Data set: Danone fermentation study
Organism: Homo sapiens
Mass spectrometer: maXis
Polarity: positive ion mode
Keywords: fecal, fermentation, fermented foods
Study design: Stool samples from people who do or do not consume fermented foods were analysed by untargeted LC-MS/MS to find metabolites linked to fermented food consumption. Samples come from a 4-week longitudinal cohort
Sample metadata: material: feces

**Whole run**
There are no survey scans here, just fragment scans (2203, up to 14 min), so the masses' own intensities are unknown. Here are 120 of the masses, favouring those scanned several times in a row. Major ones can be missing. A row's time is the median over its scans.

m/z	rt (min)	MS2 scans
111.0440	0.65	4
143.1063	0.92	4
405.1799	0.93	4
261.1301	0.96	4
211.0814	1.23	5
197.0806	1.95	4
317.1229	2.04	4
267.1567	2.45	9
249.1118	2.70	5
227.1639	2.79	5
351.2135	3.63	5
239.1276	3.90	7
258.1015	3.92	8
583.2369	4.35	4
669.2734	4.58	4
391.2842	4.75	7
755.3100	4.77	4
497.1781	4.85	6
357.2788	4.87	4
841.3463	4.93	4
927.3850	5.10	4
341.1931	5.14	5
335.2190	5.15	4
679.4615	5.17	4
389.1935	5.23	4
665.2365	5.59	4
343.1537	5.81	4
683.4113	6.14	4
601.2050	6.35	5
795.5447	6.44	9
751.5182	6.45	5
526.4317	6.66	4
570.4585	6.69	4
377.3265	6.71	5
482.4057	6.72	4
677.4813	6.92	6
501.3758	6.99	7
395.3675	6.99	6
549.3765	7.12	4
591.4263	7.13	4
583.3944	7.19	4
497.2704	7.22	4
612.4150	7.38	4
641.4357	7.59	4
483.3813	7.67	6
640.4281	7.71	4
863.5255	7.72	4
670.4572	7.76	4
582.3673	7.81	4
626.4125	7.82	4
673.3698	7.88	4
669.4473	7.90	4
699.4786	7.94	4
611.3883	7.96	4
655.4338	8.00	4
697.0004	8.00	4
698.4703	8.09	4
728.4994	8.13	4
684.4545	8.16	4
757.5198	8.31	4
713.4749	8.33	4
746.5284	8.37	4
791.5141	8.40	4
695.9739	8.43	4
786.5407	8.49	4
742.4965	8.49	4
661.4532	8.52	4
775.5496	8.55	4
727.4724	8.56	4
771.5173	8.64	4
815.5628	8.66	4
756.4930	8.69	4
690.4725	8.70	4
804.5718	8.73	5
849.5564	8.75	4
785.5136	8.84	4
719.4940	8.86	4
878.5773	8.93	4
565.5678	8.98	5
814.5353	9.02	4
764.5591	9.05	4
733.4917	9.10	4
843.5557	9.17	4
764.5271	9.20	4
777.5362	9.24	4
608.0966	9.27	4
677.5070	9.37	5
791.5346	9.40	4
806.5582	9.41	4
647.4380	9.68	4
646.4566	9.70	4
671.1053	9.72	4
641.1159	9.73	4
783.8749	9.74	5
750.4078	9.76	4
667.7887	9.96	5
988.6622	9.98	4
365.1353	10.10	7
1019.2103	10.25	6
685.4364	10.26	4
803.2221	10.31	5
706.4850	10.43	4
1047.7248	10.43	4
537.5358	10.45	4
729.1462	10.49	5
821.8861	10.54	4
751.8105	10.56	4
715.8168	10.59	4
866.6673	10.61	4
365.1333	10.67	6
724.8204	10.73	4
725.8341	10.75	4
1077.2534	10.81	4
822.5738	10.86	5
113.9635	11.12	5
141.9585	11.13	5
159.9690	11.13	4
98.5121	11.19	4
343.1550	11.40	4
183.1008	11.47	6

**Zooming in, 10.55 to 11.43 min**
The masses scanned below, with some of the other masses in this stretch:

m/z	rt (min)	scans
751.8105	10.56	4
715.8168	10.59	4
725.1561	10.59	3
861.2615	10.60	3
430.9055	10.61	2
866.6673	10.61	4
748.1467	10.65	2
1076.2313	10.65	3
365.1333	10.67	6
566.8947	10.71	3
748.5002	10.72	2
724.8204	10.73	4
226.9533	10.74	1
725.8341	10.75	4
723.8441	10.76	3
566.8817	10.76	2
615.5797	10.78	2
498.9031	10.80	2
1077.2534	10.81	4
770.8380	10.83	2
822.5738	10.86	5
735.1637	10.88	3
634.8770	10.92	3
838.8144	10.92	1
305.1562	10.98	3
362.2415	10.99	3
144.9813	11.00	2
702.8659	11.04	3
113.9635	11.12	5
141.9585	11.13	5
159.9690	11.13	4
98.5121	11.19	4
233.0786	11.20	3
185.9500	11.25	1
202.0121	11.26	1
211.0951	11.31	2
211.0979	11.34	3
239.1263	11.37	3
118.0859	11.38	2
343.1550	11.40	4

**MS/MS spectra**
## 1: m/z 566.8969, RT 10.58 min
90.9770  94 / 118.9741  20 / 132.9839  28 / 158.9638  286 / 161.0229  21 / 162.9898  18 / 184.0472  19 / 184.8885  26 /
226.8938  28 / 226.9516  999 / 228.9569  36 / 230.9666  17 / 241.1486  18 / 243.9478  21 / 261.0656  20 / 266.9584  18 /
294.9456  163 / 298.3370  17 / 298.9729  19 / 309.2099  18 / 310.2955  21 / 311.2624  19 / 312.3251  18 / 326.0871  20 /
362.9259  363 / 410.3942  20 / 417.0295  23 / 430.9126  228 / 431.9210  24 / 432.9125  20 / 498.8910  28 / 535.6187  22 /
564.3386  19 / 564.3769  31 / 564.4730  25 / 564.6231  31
Likely inorganic or metal-containing ion.

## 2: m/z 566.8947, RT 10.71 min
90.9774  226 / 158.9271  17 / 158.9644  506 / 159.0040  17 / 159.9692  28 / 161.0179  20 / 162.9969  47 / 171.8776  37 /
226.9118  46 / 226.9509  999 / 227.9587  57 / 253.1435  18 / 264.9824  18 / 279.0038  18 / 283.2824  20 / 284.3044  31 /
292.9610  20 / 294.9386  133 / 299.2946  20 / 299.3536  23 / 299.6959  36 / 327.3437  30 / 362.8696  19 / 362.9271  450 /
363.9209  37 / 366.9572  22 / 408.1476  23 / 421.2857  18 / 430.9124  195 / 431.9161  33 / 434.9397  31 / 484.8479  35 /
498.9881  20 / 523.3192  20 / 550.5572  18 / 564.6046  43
Likely inorganic or metal-containing ion.

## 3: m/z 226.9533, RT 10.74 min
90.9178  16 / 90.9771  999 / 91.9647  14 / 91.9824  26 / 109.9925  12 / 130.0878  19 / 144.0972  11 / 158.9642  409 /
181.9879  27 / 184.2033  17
Likely salt cluster ion.

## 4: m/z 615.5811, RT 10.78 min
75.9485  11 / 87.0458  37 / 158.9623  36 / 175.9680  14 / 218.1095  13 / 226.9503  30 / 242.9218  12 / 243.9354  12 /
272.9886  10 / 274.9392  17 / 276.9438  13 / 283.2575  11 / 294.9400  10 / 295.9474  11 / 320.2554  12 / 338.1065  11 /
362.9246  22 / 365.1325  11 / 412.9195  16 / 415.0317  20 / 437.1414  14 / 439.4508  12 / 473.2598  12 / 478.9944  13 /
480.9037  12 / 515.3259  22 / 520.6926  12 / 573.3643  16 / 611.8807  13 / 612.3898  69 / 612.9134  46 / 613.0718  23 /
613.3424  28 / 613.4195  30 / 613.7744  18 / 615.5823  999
Ion formula probably C38H76N2NaO2+. Another ion of the same compound would help confirm this.

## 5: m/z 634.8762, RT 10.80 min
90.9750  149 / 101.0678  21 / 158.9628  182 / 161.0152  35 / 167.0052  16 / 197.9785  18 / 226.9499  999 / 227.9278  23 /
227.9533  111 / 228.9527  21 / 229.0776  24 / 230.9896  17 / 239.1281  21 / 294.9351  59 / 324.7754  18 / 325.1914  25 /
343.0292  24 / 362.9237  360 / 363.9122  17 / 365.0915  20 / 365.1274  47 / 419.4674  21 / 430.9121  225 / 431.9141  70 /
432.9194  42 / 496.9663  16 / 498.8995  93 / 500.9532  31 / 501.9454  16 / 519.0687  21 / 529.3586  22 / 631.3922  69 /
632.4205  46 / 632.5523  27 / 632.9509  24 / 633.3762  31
Likely salt cluster ion.

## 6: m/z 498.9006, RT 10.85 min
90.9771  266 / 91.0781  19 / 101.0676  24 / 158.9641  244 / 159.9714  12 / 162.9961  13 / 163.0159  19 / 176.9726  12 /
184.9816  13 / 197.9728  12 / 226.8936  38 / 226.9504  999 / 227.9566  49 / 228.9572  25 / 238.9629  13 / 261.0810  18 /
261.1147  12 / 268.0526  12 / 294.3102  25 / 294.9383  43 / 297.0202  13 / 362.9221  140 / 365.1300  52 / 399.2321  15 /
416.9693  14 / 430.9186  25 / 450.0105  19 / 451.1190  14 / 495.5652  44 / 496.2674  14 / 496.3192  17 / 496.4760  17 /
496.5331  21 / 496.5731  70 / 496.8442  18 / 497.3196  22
Likely salt cluster ion.

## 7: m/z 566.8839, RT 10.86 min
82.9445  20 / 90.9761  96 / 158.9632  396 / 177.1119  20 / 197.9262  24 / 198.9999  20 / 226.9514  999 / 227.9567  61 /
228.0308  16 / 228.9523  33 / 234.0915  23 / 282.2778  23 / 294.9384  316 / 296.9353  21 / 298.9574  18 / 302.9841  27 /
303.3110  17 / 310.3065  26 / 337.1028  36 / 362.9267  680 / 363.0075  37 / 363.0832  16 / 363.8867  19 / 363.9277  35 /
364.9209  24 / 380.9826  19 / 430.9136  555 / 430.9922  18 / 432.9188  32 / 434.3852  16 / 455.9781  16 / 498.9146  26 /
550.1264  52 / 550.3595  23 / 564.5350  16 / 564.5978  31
Likely salt cluster ion.

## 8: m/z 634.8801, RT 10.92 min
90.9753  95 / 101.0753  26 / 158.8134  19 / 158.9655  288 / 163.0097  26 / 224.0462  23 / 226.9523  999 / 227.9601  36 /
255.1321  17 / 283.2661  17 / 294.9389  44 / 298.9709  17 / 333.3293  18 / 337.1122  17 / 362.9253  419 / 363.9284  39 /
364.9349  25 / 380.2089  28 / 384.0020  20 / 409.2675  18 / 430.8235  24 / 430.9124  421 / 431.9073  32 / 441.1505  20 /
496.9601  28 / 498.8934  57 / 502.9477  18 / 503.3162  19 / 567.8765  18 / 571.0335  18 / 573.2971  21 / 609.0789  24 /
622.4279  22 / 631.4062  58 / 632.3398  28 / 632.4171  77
Likely salt cluster ion.

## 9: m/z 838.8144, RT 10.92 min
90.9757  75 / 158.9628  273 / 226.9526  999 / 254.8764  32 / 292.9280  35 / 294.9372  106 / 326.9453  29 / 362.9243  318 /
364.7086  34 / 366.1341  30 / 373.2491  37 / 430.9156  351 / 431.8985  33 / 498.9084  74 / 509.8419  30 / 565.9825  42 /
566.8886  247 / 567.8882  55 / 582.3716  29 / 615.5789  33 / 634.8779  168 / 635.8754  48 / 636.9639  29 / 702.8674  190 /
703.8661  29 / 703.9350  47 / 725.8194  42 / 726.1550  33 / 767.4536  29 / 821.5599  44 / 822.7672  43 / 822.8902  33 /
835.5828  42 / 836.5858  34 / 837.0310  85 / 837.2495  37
Reads as salt cluster ion (C9H11N2O25Na11K+).

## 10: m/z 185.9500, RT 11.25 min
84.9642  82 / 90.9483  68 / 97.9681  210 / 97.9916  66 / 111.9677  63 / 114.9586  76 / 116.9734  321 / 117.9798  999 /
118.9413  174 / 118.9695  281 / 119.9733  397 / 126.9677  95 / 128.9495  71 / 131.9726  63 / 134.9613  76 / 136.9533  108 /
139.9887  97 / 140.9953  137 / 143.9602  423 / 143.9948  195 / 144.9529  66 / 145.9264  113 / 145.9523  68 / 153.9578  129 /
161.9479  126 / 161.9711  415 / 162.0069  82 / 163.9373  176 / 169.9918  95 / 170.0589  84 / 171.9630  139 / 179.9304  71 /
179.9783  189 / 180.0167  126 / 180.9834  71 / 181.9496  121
Likely inorganic or metal-containing ion.

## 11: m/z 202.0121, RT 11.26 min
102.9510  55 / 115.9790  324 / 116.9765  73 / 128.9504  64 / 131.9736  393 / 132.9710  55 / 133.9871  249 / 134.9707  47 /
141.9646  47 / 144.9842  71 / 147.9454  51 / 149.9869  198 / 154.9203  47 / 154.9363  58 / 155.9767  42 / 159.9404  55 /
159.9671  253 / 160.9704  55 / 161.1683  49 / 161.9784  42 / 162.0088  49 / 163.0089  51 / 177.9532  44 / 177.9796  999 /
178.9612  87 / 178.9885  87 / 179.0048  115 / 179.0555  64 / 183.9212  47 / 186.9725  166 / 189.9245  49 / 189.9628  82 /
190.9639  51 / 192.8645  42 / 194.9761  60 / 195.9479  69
Likely inorganic or metal-containing ion.

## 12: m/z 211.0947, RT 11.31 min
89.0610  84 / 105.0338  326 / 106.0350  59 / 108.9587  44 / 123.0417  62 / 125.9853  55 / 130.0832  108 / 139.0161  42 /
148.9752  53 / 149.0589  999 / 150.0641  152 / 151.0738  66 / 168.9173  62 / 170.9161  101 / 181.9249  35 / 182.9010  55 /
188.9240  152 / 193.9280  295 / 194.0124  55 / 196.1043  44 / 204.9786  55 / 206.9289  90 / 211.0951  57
Ion formula probably C9H16NaO4+. This spectrum alone may not be enough to confirm it.

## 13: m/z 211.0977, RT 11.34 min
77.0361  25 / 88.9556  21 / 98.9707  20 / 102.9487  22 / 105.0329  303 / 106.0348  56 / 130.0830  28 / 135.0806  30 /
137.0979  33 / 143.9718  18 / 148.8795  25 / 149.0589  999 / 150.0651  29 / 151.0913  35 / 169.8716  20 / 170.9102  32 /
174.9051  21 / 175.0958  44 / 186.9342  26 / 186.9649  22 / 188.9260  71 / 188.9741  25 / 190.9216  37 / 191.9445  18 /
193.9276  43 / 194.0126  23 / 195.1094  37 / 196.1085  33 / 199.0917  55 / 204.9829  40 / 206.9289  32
Likely 2-(2-Hydroxyethoxy)ethyl benzoate, O=C(OCCOCCO)c1ccccc1 (C11H14O4, [M+H]+). Class: Benzene and substituted derivatives.
Assigned peaks: 105.0329 C7H5O+ benzoyl; 149.0589 C9H9O2+ (piece *CCOC(=O)c1ccccc1)
Possible structures for C11H14O4 [M+H]+ (probability): 2-(2-Hydroxyethoxy)ethyl benzoate, O=C(OCCOCCO)c1ccccc1 0.74; other 0.26

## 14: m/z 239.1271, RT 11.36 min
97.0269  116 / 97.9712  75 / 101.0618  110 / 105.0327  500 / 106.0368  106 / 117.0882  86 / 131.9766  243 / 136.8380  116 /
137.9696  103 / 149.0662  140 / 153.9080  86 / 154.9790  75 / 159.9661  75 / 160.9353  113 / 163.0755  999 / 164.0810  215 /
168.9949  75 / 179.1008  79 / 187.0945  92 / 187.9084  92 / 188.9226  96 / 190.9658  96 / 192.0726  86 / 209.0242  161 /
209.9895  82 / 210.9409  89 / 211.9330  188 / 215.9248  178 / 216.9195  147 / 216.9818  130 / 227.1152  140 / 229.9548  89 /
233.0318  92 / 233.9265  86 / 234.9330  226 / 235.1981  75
Ion formula probably C13H19O4+. Some main peaks are unassigned, so the spectrum may be mixed.

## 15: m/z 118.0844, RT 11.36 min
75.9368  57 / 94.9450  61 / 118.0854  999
Ion formula probably C5H12NO2+.

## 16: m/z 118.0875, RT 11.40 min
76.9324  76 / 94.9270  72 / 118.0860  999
Ion formula probably C5H12NO2+.

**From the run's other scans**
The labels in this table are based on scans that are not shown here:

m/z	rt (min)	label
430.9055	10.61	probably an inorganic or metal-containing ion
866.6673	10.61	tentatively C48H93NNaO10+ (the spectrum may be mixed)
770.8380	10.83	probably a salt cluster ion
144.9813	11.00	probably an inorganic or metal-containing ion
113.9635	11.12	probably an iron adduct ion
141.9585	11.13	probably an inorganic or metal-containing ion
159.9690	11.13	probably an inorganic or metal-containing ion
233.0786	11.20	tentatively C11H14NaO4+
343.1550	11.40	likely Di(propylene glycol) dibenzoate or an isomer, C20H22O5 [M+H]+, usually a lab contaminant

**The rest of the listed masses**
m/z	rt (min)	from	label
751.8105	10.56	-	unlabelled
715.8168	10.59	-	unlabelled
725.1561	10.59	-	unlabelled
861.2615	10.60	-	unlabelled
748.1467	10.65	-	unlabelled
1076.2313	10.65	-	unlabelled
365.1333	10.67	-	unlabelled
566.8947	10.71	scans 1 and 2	probably an inorganic or metal-containing ion
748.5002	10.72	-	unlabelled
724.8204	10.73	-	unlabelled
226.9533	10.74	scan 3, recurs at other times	probably a salt cluster ion (perhaps background, or a peak's tail)
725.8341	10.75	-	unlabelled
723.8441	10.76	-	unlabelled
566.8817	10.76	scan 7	probably a salt cluster ion
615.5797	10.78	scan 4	tentatively C38H76N2NaO2+
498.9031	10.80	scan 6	probably a salt cluster ion
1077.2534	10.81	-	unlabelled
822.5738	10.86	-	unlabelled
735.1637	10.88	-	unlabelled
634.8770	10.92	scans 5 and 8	probably a salt cluster ion
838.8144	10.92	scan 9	probably a salt cluster ion
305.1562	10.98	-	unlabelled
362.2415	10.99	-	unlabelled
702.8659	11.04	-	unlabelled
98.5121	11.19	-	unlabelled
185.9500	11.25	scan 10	probably an inorganic or metal-containing ion
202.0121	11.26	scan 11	probably an inorganic or metal-containing ion
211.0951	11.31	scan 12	tentatively C9H16NaO4+
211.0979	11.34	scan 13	likely 2-(2-Hydroxyethoxy)ethyl benzoate, C11H14O4 [M+H]+, usually a lab contaminant
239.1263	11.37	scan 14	tentatively C13H19O4+ (the spectrum may be mixed)
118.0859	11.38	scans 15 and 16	tentatively C5H12NO2+